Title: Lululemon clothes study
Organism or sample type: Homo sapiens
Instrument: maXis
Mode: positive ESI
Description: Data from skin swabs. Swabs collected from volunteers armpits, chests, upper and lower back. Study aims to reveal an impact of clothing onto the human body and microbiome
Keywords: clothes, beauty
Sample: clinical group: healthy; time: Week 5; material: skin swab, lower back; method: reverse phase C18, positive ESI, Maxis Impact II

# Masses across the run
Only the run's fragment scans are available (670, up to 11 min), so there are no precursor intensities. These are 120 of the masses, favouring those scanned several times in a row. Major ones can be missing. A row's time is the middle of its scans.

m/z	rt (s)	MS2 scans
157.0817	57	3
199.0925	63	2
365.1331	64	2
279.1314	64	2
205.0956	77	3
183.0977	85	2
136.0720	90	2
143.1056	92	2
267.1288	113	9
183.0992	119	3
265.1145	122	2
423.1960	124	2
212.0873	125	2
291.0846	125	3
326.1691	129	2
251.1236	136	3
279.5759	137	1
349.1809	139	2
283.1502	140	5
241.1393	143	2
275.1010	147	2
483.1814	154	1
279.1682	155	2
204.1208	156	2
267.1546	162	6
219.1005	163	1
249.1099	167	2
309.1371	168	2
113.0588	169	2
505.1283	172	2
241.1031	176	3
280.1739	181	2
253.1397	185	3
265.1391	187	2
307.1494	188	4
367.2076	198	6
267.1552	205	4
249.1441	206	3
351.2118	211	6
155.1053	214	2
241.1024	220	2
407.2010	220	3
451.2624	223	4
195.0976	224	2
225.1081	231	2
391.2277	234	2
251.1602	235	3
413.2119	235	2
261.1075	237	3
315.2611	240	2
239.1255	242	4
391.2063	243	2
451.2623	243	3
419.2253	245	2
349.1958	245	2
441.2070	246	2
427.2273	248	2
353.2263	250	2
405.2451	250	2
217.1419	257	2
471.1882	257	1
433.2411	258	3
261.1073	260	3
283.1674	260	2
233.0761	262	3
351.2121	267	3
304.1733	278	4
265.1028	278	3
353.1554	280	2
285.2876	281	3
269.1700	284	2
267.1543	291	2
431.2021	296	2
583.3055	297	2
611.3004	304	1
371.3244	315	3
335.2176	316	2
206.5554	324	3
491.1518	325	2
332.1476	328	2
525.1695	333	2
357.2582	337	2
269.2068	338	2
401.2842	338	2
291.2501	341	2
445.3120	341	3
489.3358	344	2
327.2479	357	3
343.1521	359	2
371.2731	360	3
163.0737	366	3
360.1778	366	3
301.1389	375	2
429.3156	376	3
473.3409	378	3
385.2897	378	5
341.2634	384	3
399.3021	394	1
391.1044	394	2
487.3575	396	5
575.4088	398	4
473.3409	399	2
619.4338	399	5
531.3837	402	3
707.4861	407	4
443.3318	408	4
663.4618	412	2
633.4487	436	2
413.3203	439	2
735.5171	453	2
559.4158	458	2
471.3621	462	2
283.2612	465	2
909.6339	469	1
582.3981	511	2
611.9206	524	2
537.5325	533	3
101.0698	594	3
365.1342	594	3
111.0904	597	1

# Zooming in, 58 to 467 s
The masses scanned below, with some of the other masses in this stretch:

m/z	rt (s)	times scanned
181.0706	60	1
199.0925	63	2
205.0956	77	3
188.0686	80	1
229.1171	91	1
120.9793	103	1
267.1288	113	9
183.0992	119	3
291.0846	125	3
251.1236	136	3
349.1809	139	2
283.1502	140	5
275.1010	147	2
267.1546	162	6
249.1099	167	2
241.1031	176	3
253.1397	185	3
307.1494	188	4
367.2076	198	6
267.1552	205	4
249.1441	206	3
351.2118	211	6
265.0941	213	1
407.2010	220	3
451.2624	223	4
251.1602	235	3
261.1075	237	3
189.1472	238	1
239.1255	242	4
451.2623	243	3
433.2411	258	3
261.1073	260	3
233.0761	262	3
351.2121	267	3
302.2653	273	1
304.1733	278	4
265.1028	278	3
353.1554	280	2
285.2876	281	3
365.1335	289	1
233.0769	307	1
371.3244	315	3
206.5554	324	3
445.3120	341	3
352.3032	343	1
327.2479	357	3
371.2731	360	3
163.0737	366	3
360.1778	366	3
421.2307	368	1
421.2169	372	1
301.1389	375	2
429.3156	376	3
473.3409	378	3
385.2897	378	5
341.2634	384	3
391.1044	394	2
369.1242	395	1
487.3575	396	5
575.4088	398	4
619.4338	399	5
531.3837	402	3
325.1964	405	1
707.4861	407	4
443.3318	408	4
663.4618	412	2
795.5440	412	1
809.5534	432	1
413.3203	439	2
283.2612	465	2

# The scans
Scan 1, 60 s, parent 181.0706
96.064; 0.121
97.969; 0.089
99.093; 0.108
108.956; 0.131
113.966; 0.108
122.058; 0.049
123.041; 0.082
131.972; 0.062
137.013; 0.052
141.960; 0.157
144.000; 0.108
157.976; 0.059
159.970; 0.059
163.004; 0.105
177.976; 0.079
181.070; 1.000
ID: Ion formula probably C7H9N4O2+. A better scan would help confirm this.

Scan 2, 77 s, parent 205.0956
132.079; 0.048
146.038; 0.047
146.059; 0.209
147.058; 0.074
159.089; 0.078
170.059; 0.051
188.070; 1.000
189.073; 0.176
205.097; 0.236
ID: [M+H]+ of C11H12N2O2, probably Tryptophan, NC(Cc1c[nH]c2ccccc12)C(=O)O. A better scan would help confirm this.
Peak assignments: m/z 146.059 C9H8NO+ (C2H5NO lost) | m/z 170.059 C11H8NO+ (H2O + NH3 lost) | m/z 188.070 C11H10NO2+ (NH3 lost) | m/z 205.097 C11H13N2O2+ precursor
Chance of each structure for C11H12N2O2 [M+H]+: Tryptophan, NC(Cc1c[nH]c2ccccc12)C(=O)O (0.87) | something else (0.13)

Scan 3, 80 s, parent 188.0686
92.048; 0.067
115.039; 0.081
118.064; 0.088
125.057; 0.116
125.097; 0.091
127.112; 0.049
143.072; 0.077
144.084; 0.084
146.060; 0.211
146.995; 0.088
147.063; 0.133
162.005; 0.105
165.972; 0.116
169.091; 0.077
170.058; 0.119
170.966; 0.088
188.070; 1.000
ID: Appears at about the same time as scan 2, and the two masses fit one molecule, C11H12N2O2, as [M+H]+ there and [M+H-NH3]+ here. That would make the ion C11H10NO2+.

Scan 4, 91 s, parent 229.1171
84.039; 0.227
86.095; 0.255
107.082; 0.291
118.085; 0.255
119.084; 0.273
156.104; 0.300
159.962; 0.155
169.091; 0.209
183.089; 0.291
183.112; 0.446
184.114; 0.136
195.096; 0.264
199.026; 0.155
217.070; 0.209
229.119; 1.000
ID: Ion C10H17N2O4+, likely [M+H]+ of C10H16N2O4; structure open. Likely class: Carboxylic acids and derivatives. A better scan would help confirm this.
Peak assignments: m/z 86.095 C5H12N+ | m/z 107.082 C3H11N2O2+ | m/z 118.085 C5H12NO2+ | m/z 119.084 C9H11+ | m/z 183.112 C9H15N2O2+ (CH2O2 lost) | m/z 229.119 C10H17N2O4+ precursor
Chance of each structure for C10H16N2O4 [M+H]+: Pyroglutamylvaline, CC(C)C(NC(=O)C1CCC(=O)N1)C(=O)O (0.28) | 3-(3,6-dioxo-5-propan-2-ylpiperazin-2-yl)propanoic acid, CC(C)C1NC(=O)C(CCC(=O)O)NC1=O (0.10) | something else (0.62)

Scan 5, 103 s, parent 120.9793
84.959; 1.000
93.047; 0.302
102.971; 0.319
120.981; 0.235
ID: Likely inorganic or metal-containing ion. A better scan would help confirm this.

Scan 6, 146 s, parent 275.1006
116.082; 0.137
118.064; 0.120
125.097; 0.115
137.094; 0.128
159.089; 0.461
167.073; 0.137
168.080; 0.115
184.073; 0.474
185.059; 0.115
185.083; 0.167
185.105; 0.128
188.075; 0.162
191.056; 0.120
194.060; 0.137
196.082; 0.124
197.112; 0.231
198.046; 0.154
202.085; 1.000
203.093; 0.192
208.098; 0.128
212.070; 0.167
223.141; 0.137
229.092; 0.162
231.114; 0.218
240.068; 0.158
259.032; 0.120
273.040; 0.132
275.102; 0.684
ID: Formula candidates: C14H15N2O4+, score 0.43.

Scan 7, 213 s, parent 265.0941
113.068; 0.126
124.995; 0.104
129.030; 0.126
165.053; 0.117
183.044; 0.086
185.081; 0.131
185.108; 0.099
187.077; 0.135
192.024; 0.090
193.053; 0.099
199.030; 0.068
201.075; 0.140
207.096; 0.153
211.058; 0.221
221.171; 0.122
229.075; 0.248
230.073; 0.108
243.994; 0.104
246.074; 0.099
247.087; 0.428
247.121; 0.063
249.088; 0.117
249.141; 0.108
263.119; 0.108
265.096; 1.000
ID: Ion formula probably C16H13N2O2+. A better scan would help confirm this.

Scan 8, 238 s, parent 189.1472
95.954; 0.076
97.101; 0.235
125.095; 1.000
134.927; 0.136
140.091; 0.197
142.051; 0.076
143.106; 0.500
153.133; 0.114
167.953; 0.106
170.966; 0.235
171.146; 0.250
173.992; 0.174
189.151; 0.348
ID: Ion C10H21O3+, likely [M+H]+ of C10H20O3; structure open.
Peak assignments: m/z 97.101 C7H13+ (C3H8O3 lost) | m/z 125.095 C8H13O+ | m/z 143.106 C8H15O2+ (C2H6O lost) | m/z 189.151 C10H21O3+ precursor
Chance of each structure for C10H20O3 [M+H]+: r-ethyl-3-hydroxyoctanoate, CCCCCC(O)CC(=O)OCC (0.32) | ethyl 8-hydroxyoctanoate, CCOC(=O)CCCCCCCO (0.03) | something else (0.65)

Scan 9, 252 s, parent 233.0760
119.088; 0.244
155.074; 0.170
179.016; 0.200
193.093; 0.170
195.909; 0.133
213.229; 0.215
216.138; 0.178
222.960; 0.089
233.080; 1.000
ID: Ion formula probably C11H14NaO4+. A better scan would help confirm this.

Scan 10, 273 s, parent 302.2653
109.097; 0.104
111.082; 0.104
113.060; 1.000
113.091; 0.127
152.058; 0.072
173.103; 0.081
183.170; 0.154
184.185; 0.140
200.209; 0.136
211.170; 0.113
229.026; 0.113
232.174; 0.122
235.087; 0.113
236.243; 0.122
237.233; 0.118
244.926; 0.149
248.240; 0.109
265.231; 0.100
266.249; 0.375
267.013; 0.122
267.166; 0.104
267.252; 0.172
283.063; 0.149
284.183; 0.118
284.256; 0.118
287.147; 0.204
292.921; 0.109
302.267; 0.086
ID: Ion formula probably C17H36NO3+. A better scan would help confirm this. Much of the strong signal is not assigned to this ion.

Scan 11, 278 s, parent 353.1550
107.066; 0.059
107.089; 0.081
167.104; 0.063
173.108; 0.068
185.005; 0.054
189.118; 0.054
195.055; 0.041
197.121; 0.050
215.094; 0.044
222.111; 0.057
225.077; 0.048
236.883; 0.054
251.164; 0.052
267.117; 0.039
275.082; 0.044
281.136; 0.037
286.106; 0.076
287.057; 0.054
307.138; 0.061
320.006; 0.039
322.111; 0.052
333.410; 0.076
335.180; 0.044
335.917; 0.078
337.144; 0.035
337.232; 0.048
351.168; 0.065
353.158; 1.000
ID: Ion formula probably C16H26NaO7+. This ion alone may not settle the call.

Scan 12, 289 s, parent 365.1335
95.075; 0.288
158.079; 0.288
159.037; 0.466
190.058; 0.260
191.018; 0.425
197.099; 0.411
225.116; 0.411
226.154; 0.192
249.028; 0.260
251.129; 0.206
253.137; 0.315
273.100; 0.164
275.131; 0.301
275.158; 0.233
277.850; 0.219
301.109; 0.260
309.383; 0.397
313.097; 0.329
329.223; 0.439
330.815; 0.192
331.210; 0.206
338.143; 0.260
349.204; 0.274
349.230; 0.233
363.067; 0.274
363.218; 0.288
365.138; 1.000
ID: Ion formula probably C20H22NaO5+. This ion alone may not settle the call. Much of the strong signal is not assigned to this ion.

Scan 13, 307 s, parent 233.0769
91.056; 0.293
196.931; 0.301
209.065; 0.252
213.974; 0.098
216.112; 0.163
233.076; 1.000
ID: Ion formula probably C11H14NaO4+. A better scan would help confirm this.

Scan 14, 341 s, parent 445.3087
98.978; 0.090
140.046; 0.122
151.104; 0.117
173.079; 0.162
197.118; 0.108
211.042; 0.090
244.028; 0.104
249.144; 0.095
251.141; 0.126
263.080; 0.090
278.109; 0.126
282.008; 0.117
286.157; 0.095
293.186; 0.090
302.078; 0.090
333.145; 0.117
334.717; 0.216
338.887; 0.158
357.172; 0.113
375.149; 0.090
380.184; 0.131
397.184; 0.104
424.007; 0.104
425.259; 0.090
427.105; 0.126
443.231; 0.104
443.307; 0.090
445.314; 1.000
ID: Ion formula probably C22H46NaO7+. This ion alone may not settle the call. Much of the strong signal is not assigned to this ion.

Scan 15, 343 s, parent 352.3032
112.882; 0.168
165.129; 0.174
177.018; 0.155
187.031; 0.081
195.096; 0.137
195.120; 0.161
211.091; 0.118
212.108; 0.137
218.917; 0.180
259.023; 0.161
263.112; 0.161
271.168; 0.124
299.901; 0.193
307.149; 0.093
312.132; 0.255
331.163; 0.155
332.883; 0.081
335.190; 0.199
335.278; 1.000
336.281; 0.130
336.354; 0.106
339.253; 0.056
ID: Losses from the precursor: NH3 to 335.278.

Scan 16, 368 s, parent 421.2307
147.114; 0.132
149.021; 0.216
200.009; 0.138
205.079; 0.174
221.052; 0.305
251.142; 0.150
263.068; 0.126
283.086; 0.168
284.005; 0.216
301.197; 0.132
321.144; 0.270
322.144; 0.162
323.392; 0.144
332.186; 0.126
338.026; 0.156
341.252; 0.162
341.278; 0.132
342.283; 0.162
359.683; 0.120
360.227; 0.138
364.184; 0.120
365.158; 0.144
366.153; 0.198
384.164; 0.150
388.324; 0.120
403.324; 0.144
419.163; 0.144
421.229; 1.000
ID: Ion formula probably C18H39NaO7P+.

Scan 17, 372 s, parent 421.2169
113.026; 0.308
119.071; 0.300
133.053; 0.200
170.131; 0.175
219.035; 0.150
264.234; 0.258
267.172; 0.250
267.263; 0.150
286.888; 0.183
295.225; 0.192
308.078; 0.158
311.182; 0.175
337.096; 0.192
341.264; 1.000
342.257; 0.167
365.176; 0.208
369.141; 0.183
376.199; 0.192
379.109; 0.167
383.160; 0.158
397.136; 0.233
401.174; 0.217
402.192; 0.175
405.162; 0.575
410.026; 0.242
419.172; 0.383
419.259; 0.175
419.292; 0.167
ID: Losses from the precursor: CH3NO to 376.199, SO3 to 341.264.

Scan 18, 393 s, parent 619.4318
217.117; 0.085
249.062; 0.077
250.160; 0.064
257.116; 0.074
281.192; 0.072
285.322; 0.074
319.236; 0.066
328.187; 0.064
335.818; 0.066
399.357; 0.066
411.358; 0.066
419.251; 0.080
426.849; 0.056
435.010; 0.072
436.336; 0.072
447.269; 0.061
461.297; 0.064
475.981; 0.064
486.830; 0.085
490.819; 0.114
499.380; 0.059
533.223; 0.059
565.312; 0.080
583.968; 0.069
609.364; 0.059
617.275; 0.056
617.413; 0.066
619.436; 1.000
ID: Ion formula probably C31H64NaO10+. This ion alone may not settle the call.

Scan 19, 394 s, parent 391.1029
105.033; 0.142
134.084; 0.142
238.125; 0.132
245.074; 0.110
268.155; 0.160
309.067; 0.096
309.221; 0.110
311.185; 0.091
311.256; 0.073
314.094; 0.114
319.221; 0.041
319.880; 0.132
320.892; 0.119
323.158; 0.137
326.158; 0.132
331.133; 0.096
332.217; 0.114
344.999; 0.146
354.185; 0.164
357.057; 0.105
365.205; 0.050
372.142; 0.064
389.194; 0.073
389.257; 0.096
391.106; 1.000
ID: Composition C21H21NaO4P+; not identified further. This ion alone may not settle the call.

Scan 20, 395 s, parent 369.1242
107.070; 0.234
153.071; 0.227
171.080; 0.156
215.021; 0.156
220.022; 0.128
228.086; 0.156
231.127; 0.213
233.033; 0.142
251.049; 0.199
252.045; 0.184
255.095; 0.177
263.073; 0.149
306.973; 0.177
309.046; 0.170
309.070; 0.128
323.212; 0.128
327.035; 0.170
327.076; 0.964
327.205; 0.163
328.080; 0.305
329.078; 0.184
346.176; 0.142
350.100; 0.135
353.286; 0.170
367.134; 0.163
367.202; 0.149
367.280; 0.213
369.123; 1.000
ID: [M+H]+ of C21H21O4P; probably 2-Isopropylphenyl diphenyl phosphate, CC(C)c1ccccc1OP(=O)(Oc1ccccc1)Oc1ccccc1 or a near isomer.

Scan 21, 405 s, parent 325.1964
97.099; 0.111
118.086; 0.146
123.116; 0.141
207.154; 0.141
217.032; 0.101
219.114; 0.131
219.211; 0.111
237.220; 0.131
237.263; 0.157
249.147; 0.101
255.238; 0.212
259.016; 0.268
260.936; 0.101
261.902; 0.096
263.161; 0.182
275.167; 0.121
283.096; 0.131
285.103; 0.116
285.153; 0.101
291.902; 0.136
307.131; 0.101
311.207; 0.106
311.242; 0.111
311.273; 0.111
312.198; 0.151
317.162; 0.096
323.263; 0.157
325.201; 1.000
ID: Ion formula probably C16H30NaO5+. This ion alone may not settle the call. Much of the strong signal is not assigned to this ion.

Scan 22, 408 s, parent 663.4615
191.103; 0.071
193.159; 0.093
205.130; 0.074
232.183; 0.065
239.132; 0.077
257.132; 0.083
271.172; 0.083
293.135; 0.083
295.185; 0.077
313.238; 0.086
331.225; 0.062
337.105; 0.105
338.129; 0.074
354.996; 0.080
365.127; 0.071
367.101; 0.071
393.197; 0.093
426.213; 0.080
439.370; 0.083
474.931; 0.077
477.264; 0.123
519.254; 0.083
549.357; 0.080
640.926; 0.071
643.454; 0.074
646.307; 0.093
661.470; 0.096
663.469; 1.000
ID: Ion formula probably C33H68NaO11+. This ion alone may not settle the call.

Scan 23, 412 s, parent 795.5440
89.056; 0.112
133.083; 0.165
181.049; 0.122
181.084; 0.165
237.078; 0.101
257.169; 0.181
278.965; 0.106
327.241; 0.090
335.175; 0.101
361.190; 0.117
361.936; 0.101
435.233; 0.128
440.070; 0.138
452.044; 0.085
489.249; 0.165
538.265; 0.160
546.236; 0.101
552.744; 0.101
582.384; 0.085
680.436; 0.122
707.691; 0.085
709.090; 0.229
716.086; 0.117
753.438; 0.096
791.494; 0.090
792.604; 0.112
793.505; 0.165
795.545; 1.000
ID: Ion formula probably C39H80NaO14+. A better scan would help confirm this.

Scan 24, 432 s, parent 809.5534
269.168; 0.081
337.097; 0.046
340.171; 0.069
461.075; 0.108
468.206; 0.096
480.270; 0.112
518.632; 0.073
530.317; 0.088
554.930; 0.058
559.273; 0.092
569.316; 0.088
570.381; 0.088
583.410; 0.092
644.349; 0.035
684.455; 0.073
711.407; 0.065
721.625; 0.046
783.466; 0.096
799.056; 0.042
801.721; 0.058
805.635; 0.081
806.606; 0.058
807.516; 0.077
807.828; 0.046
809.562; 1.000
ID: Ion formula probably C40H82NaO14+. This ion alone may not settle the call.

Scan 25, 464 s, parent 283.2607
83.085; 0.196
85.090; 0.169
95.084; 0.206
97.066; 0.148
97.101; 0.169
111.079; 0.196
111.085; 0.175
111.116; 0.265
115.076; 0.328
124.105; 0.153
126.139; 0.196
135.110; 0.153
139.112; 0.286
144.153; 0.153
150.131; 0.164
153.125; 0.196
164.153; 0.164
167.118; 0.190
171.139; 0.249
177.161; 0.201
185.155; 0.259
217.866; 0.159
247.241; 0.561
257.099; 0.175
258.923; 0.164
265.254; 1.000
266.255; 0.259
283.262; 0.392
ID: Ion formula probably C18H35O2+.
Peak assignments: m/z 83.085 C6H11+ | m/z 95.084 C7H11+ | m/z 97.066 C6H9O+ | m/z 97.101 C7H13+ | m/z 111.079 C7H11O+ | m/z 111.116 C8H15+ | m/z 115.076 C6H11O2+ | m/z 139.112 C9H15O+ | m/z 171.139 C10H19O2+ | m/z 185.155 C11H21O2+ (C7H14 lost) | m/z 247.241 C18H31+ (2 H2O lost) | m/z 265.254 C18H33O+ (H2O lost) | m/z 283.262 C18H35O2+ precursor

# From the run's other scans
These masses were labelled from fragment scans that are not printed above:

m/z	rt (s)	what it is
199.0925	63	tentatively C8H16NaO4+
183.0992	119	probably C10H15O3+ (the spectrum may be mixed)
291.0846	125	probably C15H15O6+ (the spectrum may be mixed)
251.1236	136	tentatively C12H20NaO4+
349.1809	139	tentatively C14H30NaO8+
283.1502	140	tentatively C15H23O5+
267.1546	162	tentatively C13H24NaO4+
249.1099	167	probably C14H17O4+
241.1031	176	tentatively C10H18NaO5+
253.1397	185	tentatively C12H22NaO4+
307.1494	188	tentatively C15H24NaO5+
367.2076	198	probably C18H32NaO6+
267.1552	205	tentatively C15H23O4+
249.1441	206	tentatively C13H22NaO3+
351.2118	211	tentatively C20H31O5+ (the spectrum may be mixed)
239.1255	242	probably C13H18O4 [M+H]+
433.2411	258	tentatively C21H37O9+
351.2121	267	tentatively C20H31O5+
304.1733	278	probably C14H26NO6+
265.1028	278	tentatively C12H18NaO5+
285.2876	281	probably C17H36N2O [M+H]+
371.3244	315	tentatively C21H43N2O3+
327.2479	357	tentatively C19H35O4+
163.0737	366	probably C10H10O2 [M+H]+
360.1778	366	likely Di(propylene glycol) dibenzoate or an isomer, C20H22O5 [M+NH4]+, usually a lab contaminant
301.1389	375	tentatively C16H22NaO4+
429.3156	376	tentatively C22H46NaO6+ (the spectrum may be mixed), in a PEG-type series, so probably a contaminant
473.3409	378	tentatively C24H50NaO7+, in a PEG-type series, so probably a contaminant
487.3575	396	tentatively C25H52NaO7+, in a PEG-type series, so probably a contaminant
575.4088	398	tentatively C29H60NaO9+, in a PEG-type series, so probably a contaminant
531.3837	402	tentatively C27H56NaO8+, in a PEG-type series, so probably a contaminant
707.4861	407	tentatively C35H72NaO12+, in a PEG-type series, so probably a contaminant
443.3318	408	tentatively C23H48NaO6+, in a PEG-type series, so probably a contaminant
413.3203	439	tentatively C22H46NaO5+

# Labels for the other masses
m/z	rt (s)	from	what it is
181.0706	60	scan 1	tentatively C7H9N4O2+
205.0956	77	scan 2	likely Tryptophan, C11H12N2O2 [M+H]+
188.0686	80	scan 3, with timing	probably [M+H-NH3]+ of the molecule that gives 205.0956 (likely Tryptophan)
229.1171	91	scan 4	probably C10H16N2O4 [M+H]+
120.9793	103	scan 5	probably an inorganic or metal-containing ion
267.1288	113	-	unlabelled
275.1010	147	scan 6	unlabelled
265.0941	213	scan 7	tentatively C16H13N2O2+
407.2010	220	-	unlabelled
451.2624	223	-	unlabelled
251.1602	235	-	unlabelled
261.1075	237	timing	probably [M+Na]+ of the molecule that gives 239.1255 (C13H18O4)
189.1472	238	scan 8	probably C10H20O3 [M+H]+
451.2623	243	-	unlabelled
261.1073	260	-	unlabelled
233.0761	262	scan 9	tentatively C11H14NaO4+
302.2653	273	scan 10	tentatively C17H36NO3+ (the spectrum may be mixed)
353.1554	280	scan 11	tentatively C16H26NaO7+
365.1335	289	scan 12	tentatively C20H22NaO5+ (the spectrum may be mixed)
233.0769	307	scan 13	tentatively C11H14NaO4+
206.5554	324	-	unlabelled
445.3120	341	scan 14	tentatively C22H46NaO7+ (the spectrum may be mixed)
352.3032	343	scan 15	unlabelled
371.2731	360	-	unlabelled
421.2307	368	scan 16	tentatively C18H39NaO7P+
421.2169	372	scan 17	unlabelled
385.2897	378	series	likely an ethoxylated polymer, in a series 44.026 Da apart in neutral mass
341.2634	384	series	likely an ethoxylated polymer, in a series 44.026 Da apart in neutral mass
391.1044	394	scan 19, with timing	probably [M+Na]+ of the molecule that gives 369.1242 (likely 2-Isopropylphenyl diphenyl phosphate or an isomer), usually a lab contaminant
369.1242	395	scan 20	likely 2-Isopropylphenyl diphenyl phosphate or an isomer, C21H21O4P [M+H]+, usually a lab contaminant
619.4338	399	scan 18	tentatively C31H64NaO10+, in a PEG-type series, so probably a contaminant
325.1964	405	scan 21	tentatively C16H30NaO5+ (the spectrum may be mixed)
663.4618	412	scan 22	tentatively C33H68NaO11+, in a PEG-type series, so probably a contaminant
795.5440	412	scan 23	tentatively C39H80NaO14+
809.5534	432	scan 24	tentatively C40H82NaO14+
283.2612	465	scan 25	tentatively C18H35O2+

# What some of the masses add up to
- At 77 s, 2 masses probably come from one molecule, likely Tryptophan (C11H12N2O2): 205.0956 [M+H]+ and 188.0686 [M+H-NH3]+.
- At 242 s, 2 masses probably come from one molecule, C13H18O4: 239.1255 [M+H]+ and 261.1075 [M+Na]+.
- At 395 s, 2 masses probably come from one molecule, likely 2-Isopropylphenyl diphenyl phosphate or an isomer (C21H21O4P), usually a lab contaminant: 369.1242 [M+H]+ and 391.1044 [M+Na]+.